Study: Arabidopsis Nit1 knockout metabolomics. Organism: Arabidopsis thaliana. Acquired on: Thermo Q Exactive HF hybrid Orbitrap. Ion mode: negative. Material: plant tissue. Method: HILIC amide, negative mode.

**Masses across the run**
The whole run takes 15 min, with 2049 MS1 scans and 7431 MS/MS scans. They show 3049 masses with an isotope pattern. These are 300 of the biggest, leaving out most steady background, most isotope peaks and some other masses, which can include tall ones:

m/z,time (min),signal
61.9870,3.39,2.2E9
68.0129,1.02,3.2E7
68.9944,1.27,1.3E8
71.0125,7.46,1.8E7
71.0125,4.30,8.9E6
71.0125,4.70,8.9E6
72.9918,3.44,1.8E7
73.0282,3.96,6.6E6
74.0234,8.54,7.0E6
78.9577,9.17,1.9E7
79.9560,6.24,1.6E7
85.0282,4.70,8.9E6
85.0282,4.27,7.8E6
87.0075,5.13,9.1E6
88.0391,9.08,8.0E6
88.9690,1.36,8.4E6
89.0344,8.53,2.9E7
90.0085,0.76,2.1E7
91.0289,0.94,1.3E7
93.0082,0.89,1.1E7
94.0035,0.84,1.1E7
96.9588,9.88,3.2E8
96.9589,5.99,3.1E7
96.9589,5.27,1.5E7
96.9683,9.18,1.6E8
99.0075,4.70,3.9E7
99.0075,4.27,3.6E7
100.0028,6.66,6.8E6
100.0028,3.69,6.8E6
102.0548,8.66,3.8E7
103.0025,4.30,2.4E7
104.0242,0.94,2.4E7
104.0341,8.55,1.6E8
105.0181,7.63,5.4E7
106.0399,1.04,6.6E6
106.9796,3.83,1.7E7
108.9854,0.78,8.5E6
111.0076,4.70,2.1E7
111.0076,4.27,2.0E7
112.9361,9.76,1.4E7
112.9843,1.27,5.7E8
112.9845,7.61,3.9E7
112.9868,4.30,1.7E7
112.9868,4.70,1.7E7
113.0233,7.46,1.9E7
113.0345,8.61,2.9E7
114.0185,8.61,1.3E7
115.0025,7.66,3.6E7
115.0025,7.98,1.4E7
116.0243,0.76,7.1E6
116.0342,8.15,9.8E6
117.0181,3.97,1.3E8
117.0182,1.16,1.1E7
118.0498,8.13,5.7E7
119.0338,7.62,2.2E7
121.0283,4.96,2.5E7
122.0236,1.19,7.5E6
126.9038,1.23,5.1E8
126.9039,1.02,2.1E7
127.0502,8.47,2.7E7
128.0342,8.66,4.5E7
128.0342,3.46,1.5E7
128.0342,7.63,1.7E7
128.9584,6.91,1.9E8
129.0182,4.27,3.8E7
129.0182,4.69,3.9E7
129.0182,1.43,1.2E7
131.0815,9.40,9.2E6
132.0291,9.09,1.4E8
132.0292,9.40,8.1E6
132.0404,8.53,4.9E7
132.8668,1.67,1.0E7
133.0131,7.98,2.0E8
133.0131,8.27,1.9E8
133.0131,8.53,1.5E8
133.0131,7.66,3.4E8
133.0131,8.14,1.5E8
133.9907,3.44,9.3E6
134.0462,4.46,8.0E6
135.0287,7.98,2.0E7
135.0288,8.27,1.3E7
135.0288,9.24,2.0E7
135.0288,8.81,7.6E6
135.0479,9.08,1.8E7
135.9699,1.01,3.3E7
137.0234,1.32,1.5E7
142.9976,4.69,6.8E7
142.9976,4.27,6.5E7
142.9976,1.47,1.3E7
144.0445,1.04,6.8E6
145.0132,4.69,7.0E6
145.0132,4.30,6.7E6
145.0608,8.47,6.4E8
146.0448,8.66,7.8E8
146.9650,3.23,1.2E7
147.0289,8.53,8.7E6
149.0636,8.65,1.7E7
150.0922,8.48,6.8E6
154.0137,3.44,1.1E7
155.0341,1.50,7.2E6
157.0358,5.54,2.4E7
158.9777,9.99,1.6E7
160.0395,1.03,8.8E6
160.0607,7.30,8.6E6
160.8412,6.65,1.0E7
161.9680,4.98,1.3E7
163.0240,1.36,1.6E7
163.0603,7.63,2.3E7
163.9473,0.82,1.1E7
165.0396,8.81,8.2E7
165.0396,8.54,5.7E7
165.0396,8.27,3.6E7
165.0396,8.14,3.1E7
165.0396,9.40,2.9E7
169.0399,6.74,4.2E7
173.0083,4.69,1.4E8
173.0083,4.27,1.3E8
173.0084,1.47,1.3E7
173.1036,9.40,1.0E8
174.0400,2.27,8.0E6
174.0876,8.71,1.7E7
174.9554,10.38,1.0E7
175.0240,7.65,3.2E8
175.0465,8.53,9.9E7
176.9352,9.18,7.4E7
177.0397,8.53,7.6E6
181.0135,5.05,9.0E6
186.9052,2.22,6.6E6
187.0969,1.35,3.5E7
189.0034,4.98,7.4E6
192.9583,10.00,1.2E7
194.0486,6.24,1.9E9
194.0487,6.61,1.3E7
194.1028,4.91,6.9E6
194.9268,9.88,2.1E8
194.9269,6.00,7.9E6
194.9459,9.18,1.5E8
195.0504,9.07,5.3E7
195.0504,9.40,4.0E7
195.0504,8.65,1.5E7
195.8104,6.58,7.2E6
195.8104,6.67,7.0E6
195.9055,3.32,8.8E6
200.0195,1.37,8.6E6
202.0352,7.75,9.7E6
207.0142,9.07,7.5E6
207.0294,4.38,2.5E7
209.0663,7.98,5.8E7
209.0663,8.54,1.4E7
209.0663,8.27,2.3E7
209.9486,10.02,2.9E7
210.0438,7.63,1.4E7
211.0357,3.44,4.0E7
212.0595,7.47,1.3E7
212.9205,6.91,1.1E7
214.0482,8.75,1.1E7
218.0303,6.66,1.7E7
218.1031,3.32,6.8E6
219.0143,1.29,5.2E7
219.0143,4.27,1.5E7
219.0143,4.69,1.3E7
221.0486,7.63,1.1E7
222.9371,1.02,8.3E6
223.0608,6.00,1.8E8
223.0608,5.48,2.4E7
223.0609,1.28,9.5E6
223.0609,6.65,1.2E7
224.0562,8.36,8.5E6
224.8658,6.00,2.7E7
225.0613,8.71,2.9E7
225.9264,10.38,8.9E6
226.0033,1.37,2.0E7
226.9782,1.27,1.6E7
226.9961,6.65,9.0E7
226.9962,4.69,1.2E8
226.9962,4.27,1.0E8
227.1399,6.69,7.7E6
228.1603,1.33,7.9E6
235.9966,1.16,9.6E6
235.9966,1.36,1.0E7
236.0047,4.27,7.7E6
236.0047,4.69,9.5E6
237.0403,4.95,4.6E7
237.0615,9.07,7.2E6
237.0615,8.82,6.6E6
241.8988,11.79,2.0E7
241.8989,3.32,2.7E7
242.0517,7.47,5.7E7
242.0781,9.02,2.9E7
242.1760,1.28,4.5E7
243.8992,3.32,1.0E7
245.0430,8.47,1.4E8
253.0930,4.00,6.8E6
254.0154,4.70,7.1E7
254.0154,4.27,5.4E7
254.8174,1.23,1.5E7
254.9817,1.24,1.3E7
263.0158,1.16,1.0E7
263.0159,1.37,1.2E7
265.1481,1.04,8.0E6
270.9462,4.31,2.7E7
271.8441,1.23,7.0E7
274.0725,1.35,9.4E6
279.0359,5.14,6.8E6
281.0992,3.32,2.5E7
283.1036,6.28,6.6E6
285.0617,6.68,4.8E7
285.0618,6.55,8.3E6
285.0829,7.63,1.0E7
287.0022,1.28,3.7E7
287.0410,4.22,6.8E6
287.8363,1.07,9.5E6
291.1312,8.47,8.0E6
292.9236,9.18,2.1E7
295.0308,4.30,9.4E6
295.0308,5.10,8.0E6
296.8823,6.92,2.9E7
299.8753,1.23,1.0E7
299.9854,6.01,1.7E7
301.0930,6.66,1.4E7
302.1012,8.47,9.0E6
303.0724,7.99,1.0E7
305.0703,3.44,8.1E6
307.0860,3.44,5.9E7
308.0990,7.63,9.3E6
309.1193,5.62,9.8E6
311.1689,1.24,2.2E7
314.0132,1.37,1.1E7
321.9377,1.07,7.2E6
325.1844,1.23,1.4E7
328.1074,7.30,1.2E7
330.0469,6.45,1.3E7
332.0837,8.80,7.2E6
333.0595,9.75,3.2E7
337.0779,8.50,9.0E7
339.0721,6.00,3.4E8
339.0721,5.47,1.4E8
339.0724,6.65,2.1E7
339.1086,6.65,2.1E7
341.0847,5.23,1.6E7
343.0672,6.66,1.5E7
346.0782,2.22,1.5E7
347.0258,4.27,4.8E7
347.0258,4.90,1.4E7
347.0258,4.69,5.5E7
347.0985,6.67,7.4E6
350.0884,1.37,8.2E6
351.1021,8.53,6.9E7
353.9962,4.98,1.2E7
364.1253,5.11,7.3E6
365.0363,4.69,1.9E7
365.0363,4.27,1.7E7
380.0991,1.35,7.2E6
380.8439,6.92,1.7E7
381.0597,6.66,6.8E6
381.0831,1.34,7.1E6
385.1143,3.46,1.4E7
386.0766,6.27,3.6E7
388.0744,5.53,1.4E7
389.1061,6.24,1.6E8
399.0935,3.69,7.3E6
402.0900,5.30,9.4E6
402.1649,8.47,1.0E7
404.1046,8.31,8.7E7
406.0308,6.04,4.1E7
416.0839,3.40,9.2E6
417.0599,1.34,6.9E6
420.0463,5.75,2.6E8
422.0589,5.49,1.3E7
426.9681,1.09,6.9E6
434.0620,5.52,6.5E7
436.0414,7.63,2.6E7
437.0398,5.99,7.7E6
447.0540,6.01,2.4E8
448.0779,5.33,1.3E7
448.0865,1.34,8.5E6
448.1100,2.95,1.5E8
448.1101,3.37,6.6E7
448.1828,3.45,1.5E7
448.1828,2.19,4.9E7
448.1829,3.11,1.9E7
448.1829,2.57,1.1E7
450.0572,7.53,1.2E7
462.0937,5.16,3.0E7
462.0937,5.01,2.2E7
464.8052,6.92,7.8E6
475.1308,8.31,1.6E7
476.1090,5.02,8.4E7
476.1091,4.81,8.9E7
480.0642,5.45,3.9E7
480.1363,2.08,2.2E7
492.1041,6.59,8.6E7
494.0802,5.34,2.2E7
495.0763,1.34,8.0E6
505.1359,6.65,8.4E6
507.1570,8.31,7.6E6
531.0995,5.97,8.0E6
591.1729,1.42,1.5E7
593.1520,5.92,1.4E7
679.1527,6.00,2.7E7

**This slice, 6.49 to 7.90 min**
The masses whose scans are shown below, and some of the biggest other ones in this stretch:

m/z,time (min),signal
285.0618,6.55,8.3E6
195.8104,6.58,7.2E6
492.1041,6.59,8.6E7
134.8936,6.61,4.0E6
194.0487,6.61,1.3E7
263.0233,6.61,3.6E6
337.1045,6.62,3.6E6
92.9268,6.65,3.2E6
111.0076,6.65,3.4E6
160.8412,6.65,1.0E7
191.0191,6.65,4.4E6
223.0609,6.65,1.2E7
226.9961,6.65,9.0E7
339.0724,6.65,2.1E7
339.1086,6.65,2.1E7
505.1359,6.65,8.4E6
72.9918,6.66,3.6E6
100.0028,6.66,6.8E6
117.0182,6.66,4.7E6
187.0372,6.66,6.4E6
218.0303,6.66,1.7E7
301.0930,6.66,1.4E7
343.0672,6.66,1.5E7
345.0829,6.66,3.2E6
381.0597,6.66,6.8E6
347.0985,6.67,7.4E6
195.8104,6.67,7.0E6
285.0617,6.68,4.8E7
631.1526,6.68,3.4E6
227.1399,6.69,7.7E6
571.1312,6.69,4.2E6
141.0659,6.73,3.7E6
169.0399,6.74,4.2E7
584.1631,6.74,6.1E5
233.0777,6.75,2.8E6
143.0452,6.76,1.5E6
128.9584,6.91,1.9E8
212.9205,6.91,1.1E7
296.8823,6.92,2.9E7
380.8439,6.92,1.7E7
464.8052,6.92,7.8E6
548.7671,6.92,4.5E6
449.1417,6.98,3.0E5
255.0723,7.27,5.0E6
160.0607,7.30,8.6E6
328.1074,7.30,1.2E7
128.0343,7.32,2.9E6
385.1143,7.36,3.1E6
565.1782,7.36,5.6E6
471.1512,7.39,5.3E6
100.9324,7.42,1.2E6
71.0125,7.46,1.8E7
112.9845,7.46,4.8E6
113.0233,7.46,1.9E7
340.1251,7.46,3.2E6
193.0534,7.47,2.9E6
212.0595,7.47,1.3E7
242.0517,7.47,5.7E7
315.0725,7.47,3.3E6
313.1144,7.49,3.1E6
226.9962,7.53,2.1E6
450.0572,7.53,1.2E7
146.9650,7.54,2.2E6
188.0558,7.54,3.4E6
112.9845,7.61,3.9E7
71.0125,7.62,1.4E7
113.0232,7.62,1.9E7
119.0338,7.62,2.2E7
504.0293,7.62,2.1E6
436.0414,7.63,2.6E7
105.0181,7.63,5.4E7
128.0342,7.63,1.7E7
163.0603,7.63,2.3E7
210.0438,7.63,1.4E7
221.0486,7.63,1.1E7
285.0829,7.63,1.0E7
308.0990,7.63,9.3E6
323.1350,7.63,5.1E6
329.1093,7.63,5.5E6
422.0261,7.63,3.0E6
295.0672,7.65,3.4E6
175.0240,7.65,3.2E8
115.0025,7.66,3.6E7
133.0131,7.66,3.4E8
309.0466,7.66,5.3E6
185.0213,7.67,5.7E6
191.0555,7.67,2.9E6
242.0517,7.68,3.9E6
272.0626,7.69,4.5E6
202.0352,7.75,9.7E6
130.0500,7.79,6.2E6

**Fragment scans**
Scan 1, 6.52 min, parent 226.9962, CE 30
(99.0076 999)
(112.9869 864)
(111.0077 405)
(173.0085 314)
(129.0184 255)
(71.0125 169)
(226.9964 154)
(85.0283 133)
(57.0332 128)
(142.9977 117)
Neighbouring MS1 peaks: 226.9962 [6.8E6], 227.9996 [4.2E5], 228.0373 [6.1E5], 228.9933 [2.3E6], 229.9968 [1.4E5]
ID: Ion C6H8ClO7-, likely [M-H]- of C6H9ClO7; structure open.
Annotated peaks: 226.9964: precursor; 173.0085: C6H5O6-; 142.9977: C5H3O5-; 129.0184: C5H5O4-; 112.9869: C4HO4-; 111.0077: C5H3O3-; 99.0076: C4H3O3-; 85.0283: C4H5O2-; 71.0125: C3H3O2-; 57.0332: C3H5O-
Ranked candidates: O=C1OC(C(O)CO)C2(O)OC12O as [M+Cl]- 0.08; 5-[(1S)-1,2-dihydroxyethyl]-4-hydroperoxyoxolane-2,3-dione, O=C1OC(C(O)CO)C(OO)C1=O as [M+Cl]- 0.07; 5-[(1S)-1,2-dihydroxyethyl]-3,3-dihydroxyoxolane-2,4-dione, O=C1OC(C(O)CO)C(=O)C1(O)O as [M+Cl]- 0.06; O=C(O)C(O)C(O)C(Cl)C(O)C(=O)O as [M-H]- (in silico) 0.04; none of these 0.75

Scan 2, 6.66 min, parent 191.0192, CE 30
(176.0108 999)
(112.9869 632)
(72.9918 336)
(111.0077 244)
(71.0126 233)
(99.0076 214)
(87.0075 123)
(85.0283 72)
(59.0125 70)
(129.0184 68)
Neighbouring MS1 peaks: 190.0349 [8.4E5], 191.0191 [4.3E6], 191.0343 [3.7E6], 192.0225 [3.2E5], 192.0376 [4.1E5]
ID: Ion formula C6H7O7-; adduct and structure open.
Annotated peaks: 129.0184: C5H5O4-; 112.9869: C4HO4-; 111.0077: C5H3O3-; 99.0076: C4H3O3-; 87.0075: C3H3O3-; 85.0283: C4H5O2-; 72.9918: C2HO3-; 71.0126: C3H3O2-; 59.0125: C2H3O2-

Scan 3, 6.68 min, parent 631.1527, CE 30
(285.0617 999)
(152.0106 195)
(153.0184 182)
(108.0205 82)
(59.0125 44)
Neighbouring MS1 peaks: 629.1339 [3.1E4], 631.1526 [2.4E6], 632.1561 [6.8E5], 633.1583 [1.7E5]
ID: Tentative composition C26H31O18-. This ion alone may not settle the call.

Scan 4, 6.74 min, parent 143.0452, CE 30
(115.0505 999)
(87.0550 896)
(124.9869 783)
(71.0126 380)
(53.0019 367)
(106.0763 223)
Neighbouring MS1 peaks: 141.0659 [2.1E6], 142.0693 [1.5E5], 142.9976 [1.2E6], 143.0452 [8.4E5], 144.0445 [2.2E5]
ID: By mass alone: 87.0550 C3H7N2O-, 71.0126 C3H3O2-. The spectrum may be mixed.

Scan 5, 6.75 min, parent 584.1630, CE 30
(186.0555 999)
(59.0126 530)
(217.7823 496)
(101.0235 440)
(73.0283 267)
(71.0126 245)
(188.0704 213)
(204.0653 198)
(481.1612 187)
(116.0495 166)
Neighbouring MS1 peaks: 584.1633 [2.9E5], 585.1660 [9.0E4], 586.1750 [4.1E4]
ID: By mass alone: 116.0495 C8H6N-, 101.0235 C4H5O3-, 73.0283 C3H5O2-, 71.0126 C3H3O2-, 59.0126 C2H3O2-.

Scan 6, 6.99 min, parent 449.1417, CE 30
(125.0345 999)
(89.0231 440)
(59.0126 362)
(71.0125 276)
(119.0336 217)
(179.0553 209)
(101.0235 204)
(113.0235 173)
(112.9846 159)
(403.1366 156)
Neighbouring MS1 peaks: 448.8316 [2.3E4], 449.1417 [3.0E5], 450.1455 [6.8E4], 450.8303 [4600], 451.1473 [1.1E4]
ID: Tentative composition C17H25N2O12-.
Annotated peaks: 179.0553: C6H11O6-; 125.0345: C5H5N2O2-; 119.0336: C4H7O4-; 113.0235: C5H5O3-; 101.0235: C4H5O3-; 89.0231: C3H5O3-; 71.0125: C3H3O2-; 59.0126: C2H3O2-

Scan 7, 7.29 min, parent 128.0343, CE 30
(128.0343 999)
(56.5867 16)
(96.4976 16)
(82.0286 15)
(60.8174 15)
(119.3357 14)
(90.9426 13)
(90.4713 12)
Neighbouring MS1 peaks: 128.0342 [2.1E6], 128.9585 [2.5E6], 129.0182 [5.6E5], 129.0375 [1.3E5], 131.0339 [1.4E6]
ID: Ion formula C5H6NO3-; adduct and structure open. A better scan would help confirm this.

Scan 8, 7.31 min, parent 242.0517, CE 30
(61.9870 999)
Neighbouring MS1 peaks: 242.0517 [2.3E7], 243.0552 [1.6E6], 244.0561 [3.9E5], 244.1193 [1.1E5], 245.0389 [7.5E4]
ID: Tentative composition C6H12NO9-. A better scan would help confirm this.

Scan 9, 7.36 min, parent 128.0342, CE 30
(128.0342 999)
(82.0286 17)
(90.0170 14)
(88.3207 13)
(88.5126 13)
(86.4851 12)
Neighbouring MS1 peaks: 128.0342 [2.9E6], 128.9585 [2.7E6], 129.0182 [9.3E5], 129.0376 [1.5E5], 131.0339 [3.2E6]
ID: Ion formula C5H6NO3-; adduct and structure open. A better scan would help confirm this.

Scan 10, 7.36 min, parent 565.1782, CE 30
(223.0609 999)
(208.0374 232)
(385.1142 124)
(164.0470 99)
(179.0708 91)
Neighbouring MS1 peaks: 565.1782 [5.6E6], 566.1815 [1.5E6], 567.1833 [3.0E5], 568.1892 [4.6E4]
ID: Ion C23H33O16-, likely [M-H]- of C23H34O16; structure open.

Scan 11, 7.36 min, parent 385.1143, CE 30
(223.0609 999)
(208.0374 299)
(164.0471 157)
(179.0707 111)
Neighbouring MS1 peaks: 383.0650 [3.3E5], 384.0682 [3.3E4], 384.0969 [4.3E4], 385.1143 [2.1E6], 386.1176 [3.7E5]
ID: Ion formula C17H21O10-; adduct and structure open.

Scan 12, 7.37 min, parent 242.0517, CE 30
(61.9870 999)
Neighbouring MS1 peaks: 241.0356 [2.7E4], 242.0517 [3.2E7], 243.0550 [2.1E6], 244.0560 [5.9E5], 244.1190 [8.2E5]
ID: Tentative composition C6H12NO9-. A better scan would help confirm this.

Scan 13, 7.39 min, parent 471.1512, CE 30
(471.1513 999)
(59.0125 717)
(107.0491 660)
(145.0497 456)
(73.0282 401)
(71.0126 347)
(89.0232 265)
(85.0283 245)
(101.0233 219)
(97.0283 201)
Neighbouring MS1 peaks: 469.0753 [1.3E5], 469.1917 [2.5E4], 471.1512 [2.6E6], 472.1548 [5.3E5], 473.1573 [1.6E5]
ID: Tentative formulas, best first: C21H27O12- 0.86. The first would be C21H28O12 as [M-H]-. Assuming C21H27O12-: peaks explained: 145.0497 C6H9O4-, 107.0491 C7H7O-, 101.0233 C4H5O3-, 97.0283 C5H5O2-, 89.0232 C3H5O3-, 85.0283 C4H5O2-, 73.0282 C3H5O2-, 71.0126 C3H3O2-, 59.0125 C2H3O2-.

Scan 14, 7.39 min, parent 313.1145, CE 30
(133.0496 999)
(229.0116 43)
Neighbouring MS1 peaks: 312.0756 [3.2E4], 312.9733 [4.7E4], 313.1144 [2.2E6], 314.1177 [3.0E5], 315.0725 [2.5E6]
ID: Tentative composition C11H21O10-.
Annotated peaks: 133.0496: C5H9O4-

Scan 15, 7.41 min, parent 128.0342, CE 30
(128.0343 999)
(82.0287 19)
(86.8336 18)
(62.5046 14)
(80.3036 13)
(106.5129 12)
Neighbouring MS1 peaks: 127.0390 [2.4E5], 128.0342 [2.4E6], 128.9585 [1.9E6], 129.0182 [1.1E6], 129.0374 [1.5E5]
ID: Ion formula C5H6NO3-; adduct and structure open. A better scan would help confirm this.

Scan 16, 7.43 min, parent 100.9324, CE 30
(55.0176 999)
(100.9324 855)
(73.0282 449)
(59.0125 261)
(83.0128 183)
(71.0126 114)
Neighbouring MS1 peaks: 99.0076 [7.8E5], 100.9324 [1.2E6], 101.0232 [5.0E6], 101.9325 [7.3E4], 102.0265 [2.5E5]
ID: No annotation. The spectrum may be mixed.

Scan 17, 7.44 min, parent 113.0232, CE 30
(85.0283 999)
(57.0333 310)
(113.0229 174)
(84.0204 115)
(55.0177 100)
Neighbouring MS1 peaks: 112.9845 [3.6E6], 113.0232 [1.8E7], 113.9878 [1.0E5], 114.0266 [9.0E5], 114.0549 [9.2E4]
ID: Ion C5H5O3-, likely [M-H]- of C5H6O3; structure open.
Annotated peaks: 113.0229: precursor; 85.0283: C4H5O2-; 57.0333: C3H5O-; 55.0177: C3H3O-
Ranked candidates for C5H6O3 [M-H]-: CC1=C(O)C(=O)CO1 0.39; 2-methyloxolane-3,4-dione, CC1OCC(=O)C1=O 0.06; 3-hydroxy-2H-pyran-5-one, O=C1C=C(O)COC1 0.04; none of these 0.51

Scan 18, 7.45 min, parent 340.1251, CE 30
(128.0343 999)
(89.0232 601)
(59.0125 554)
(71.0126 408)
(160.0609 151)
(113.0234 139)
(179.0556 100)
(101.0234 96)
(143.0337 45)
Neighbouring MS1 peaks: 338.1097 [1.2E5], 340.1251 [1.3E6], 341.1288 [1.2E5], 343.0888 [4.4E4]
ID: Ion C12H22NO10-, likely [M-H]- of C12H23NO10; structure open.
Annotated peaks: 179.0556: C6H11O6-; 160.0609: C6H10NO4-; 143.0337: C6H7O4-; 128.0343: C5H6NO3-; 113.0234: C5H5O3-; 101.0234: C4H5O3-; 89.0232: C3H5O3-; 71.0126: C3H3O2-; 59.0125: C2H3O2-
Ranked candidates for C12H23NO10 [M-H]-: Trehalosamine, NC1C(OC2OC(CO)C(O)C(O)C2O)OC(CO)C(O)C1O 0.06; NC(C=O)C(OC1OC(CO)C(O)C(O)C1O)C(O)C(O)CO 0.05; none of these 0.89

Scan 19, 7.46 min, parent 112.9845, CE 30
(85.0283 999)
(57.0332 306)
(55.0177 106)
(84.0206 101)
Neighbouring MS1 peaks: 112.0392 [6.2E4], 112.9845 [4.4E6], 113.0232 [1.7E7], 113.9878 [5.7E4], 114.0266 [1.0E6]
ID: Unassigned. The spectrum may be mixed.

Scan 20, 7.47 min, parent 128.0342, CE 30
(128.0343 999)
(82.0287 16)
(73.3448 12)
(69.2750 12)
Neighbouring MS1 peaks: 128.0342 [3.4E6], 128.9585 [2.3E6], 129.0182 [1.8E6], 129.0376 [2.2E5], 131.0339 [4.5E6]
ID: Ion formula C5H6NO3-; adduct and structure open. A better scan would help confirm this.

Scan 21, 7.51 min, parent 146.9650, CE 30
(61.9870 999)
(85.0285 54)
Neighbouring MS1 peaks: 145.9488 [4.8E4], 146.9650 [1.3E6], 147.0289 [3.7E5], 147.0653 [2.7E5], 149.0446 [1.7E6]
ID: Likely inorganic or metal-containing ion. A better scan would help confirm this.

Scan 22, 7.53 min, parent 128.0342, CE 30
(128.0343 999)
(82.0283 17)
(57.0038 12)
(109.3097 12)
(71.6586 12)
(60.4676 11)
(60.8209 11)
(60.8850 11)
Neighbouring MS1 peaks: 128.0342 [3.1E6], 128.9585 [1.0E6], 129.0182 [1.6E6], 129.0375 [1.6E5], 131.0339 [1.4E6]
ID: Tentative composition C5H6NO3-. A better scan would help confirm this.

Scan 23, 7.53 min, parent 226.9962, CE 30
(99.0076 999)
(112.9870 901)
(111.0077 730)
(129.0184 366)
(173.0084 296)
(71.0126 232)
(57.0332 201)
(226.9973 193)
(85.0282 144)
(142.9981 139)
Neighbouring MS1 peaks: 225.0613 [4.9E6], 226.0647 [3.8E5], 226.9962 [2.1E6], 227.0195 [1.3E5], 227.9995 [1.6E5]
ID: Ion C6H8ClO7-, likely [M-H]- of C6H9ClO7; structure open.
Annotated peaks: 173.0084: C6H5O6-; 142.9981: C5H3O5-; 129.0184: C5H5O4-; 112.9870: C4HO4-; 111.0077: C5H3O3-; 99.0076: C4H3O3-; 85.0282: C4H5O2-; 71.0126: C3H3O2-; 57.0332: C3H5O-
Ranked candidates: O=C1OC(C(O)CO)C2(O)OC12O as [M+Cl]- 0.08; 5-[(1S)-1,2-dihydroxyethyl]-4-hydroperoxyoxolane-2,3-dione, O=C1OC(C(O)CO)C(OO)C1=O as [M+Cl]- 0.07; 5-[(1S)-1,2-dihydroxyethyl]-3,3-dihydroxyoxolane-2,4-dione, O=C1OC(C(O)CO)C(=O)C1(O)O as [M+Cl]- 0.06; O=C(O)C(O)C(O)C(Cl)C(O)C(=O)O as [M-H]- (in silico) 0.04; none of these 0.75

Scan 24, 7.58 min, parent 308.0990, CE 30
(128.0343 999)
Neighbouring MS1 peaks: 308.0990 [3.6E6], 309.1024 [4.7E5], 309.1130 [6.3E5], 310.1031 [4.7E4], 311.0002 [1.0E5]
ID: Ion C11H18NO9-, likely [M-H]- of C11H19NO9; structure open. A better scan would help confirm this.
Annotated peaks: 128.0343: C5H6NO3-
Ranked candidates for C11H19NO9 [M-H]-: NC(CCC(=O)OC1OC(CO)C(O)C(O)C1O)C(=O)O 0.34; none of these 0.66

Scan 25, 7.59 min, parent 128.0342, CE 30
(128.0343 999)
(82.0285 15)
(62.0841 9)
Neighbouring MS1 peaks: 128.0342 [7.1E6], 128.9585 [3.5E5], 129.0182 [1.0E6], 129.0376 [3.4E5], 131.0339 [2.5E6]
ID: Comes out with scan 24, whose fragments include this mass, so it may be a piece formed before the scan. From this scan alone: Tentative composition C5H6NO3-. A better scan would help confirm this.
Annotated peaks: 128.0343: precursor; 82.0285: C4H4NO-

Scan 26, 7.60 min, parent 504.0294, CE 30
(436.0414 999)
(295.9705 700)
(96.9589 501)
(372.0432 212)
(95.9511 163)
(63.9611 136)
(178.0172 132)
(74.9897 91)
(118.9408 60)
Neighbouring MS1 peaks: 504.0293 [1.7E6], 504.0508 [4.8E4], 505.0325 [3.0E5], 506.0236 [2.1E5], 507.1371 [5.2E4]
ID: Tentative composition C13H23NNaO12S3-. This ion alone may not settle the call.
Annotated peaks: 178.0172: C5H8NO4S-; 96.9589: HO4S-; 74.9897: C2H3OS-

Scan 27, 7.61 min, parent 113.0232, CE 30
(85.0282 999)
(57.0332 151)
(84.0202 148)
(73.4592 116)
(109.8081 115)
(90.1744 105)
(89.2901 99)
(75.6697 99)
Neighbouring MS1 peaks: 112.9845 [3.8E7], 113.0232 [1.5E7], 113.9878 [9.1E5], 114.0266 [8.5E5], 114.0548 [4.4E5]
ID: Ion C5H5O3-, likely [M-H]- of C5H6O3; structure open. Class: Organooxygen compounds. The spectrum may be mixed.
Annotated peaks: 85.0282: C4H5O2-; 57.0332: C3H5O-
Ranked candidates for C5H6O3 [M-H]-: CC1=C(O)C(=O)CO1 0.31; 3-hydroxy-2-oxopent-3-enal, CC=C(O)C(=O)C=O 0.05; 5-hydroxy-2-oxopent-3-enal, O=CC(=O)C=CCO 0.04; CC1=COC(O)C1=O (in silico) 0.03; none of these 0.57

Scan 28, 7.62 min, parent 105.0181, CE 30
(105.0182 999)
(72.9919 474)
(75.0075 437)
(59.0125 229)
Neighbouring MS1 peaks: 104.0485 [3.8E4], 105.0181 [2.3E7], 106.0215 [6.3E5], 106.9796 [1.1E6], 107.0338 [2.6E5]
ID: Tentative composition C3H5O4-.
Annotated peaks: 105.0182: precursor; 75.0075: C2H3O3-; 72.9919: C2HO3-; 59.0125: C2H3O2-

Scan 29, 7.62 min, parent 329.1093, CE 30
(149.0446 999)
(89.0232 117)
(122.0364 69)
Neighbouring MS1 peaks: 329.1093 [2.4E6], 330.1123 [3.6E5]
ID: Tentative formulas, best first: C12H17N4O7- 0.13. Neutral losses: C6H12O6 to 149.0446. By mass alone: 89.0232 C3H5O3-.

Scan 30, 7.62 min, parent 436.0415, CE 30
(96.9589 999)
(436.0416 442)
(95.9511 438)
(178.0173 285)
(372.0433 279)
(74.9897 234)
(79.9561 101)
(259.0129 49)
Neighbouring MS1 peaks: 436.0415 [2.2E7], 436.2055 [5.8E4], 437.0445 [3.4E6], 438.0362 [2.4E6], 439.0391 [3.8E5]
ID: Putatively Glucoraphanin (C12H23NO10S3, [M-H]-): CS(=O)CCCCC(=NOS(=O)(=O)O)SC1OC(CO)C(O)C(O)C1O.
Annotated peaks: 436.0416: precursor; 178.0173: C5H8NO4S-; 96.9589: HO4S- hydrogen sulfate; 74.9897: C2H3OS-

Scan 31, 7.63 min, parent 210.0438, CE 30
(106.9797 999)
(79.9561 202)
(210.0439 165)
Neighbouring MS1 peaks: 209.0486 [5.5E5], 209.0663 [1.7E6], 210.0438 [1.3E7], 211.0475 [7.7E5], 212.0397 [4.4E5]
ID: Ion C6H12NO5S-, likely [M-H]- of C6H13NO5S; structure open.
Annotated peaks: 210.0439: precursor; 106.9797: C2H3O3S-
Ranked candidates for C6H13NO5S [M-H]-: O=S(=O)(O)CC[N+]1([O-])CCOCC1 (in silico) 0.12; CCON(CCS(=O)(=O)O)C(C)=O (in silico) 0.03; none of these 0.85

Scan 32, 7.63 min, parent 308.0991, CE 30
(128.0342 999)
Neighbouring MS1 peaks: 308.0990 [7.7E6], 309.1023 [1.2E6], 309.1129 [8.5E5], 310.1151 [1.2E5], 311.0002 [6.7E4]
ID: Ion C11H18NO9-, likely [M-H]- of C11H19NO9; structure open. A better scan would help confirm this.
Annotated peaks: 128.0342: C5H6NO3-
Ranked candidates for C11H19NO9 [M-H]-: NC(CCC(=O)OC1OC(CO)C(O)C(O)C1O)C(=O)O 0.34; none of these 0.66

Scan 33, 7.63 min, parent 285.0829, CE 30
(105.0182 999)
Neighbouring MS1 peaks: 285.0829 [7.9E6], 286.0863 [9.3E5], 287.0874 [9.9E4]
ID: [M-H]- of C9H18O10; a weak lead is O=C(OC(O)C(O)C(O)C(O)C(O)CO)C(O)CO or something close to it.
Annotated peaks: 105.0182: C3H5O4-
Ranked candidates: O=C(OC(O)C(O)C(O)C(O)C(O)CO)C(O)CO as [M-H]- 0.39; O=C(OCC(O)C(O)C(O)CO)C(O)CO as [M+HCOO]- (in silico) 0.06; 3-(1,2,3,4,5,6-hexahydroxyhexoxy)-2-hydroxypropanoic acid, O=C(O)C(O)COC(O)C(O)C(O)C(O)C(O)CO as [M-H]- 0.05; none of these 0.50

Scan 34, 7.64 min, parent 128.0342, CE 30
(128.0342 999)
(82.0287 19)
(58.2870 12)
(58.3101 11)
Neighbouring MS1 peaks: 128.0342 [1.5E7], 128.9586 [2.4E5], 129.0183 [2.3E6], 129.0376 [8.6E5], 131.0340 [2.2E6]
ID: Elutes with scan 24, whose fragments include this mass, so it may be a piece broken off in the ion source. Without that clue: Ion formula C5H6NO3-; adduct and structure open. A better scan would help confirm this.

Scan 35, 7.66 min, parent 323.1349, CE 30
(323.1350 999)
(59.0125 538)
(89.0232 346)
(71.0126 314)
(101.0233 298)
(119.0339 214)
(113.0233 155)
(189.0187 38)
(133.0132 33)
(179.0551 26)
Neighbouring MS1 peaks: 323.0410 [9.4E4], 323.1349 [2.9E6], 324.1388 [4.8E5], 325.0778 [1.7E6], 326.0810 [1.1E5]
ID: Tentative formulas, best first: C13H23O9- 0.88; C14H19N4O5- 0.10. Assuming C13H23O9-: fragment formulas: 179.0551 C6H11O6-, 133.0132 C4H5O5-, 119.0339 C4H7O4-, 113.0233 C5H5O3-, 101.0233 C4H5O3-, 89.0232 C3H5O3-, 71.0126 C3H3O2-, 59.0125 C2H3O2-.

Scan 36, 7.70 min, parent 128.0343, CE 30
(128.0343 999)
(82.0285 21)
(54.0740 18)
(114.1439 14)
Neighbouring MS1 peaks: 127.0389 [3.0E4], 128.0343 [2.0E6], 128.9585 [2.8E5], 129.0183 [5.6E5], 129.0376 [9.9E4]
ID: Appears at about the same time as scan 24, which has this ion among its fragments, so it may be a piece formed before the scan. Going by this scan only: Ion formula C5H6NO3-; adduct and structure open. A better scan would help confirm this.

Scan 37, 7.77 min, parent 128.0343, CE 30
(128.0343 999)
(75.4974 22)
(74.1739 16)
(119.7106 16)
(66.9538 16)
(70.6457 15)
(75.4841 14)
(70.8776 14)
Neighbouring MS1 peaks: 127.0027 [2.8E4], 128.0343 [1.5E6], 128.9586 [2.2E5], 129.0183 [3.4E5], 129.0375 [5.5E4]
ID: Elutes with scan 24, whose fragments include this mass, so it may be a piece broken off in the ion source. From this scan alone: Ion formula C5H6NO3-; adduct and structure open. A better scan would help confirm this.

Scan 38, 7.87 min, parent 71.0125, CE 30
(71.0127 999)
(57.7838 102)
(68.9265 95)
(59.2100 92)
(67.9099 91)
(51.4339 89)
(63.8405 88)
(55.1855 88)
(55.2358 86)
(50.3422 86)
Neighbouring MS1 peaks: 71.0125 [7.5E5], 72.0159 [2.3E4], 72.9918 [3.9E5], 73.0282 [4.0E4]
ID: Likely inorganic or metal-containing ion.

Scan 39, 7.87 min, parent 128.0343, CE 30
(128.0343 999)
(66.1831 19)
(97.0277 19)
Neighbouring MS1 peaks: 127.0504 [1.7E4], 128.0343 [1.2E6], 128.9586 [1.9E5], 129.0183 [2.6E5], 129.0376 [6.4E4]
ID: This mass peaks at the same time as that of scan 24, which has this ion among its fragments, so it may be a piece formed before the scan. Without that clue: Tentative composition C5H6NO3-. A better scan would help confirm this.

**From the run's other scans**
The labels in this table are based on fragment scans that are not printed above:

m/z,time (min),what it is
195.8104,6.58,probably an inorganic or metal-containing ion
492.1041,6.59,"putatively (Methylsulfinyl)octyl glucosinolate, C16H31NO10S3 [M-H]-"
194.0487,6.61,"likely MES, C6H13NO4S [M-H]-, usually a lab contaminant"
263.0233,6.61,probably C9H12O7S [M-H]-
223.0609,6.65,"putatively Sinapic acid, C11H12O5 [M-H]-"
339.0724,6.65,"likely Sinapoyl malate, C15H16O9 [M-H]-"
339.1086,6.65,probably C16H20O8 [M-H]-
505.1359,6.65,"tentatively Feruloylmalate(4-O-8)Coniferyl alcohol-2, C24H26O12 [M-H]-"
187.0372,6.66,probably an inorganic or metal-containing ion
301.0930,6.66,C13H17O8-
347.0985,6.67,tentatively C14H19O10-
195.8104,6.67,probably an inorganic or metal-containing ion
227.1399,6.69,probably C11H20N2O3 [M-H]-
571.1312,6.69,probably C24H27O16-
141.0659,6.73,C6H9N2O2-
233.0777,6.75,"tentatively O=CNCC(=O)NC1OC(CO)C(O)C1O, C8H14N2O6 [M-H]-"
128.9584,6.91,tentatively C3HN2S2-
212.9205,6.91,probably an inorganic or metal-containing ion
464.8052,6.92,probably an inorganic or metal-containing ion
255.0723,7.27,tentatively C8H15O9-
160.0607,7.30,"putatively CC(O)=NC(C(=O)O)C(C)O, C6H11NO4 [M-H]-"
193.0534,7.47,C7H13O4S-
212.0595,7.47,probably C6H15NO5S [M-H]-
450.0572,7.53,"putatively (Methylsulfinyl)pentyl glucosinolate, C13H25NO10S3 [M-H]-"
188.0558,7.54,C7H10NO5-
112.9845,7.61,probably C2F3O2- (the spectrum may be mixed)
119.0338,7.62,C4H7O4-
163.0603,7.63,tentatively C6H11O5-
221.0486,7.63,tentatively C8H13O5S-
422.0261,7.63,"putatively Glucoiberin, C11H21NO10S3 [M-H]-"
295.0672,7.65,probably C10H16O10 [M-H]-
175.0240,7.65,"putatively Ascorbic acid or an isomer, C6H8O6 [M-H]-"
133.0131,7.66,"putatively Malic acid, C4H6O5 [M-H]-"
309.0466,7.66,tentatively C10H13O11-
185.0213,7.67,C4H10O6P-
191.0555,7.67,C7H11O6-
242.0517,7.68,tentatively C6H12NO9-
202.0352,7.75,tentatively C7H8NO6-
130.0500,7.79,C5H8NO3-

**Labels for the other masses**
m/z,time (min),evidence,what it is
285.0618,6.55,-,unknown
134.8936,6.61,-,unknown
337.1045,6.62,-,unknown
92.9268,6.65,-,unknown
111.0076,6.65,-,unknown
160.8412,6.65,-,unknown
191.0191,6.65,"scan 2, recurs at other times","C6H7O7- (perhaps background, or a peak's tail)"
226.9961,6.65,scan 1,probably C6H9ClO7 [M-H]-
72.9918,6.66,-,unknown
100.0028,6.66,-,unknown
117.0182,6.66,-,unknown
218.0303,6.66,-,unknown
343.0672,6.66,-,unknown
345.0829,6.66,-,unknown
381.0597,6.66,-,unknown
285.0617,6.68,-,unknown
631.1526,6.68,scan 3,tentatively C26H31O18-
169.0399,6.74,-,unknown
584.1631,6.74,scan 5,unknown
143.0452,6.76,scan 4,unknown
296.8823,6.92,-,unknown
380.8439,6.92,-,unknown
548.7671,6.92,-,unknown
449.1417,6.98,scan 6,tentatively C17H25N2O12-
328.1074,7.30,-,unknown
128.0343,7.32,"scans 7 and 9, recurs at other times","probably C5H6NO3- (perhaps background, or a peak's tail)"
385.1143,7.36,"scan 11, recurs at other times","probably C17H21O10- (perhaps background, or a peak's tail)"
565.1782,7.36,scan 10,probably C23H34O16 [M-H]-
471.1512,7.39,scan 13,unknown
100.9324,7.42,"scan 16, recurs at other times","unknown (perhaps background, or a peak's tail)"
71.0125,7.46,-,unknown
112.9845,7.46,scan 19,unknown
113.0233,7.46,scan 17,probably C5H6O3 [M-H]-
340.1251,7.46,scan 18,probably C12H23NO10 [M-H]-
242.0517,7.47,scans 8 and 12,tentatively C6H12NO9-
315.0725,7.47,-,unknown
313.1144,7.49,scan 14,tentatively C11H21O10-
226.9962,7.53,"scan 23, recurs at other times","probably C6H9ClO7 [M-H]- (perhaps background, or a peak's tail)"
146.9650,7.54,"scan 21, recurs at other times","probably an inorganic or metal-containing ion (perhaps background, or a peak's tail)"
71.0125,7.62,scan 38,probably an inorganic or metal-containing ion
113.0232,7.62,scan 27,probably C5H6O3 [M-H]- (the spectrum may be mixed)
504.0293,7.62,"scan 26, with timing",probably [M-H+HCOONa]- of the molecule that gives 436.0414 (putatively Glucoraphanin)
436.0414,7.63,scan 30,"putatively Glucoraphanin, C12H23NO10S3 [M-H]-"
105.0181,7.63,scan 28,tentatively C3H5O4-
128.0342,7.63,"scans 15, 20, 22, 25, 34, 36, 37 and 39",probably C5H6NO3-
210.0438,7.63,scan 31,probably C6H13NO5S [M-H]-
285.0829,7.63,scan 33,"tentatively O=C(OC(O)C(O)C(O)C(O)C(O)CO)C(O)CO or an isomer, C9H18O10 [M-H]-"
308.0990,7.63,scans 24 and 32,probably C11H19NO9 [M-H]-
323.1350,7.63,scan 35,unknown
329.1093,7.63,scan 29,unknown
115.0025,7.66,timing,probably [M-H-H2O]- of the molecule that gives 133.0131 (putatively Malic acid)
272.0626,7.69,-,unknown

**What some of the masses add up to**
- At 7.63 min, 2 masses probably come from one molecule, putatively Glucoraphanin (C12H23NO10S3): 436.0414 [M-H]- and 504.0293 [M-H+HCOONa]-.
- At 7.66 min, 2 masses probably come from one molecule, putatively Malic acid (C4H6O5): 133.0131 [M-H]- and 115.0025 [M-H-H2O]-.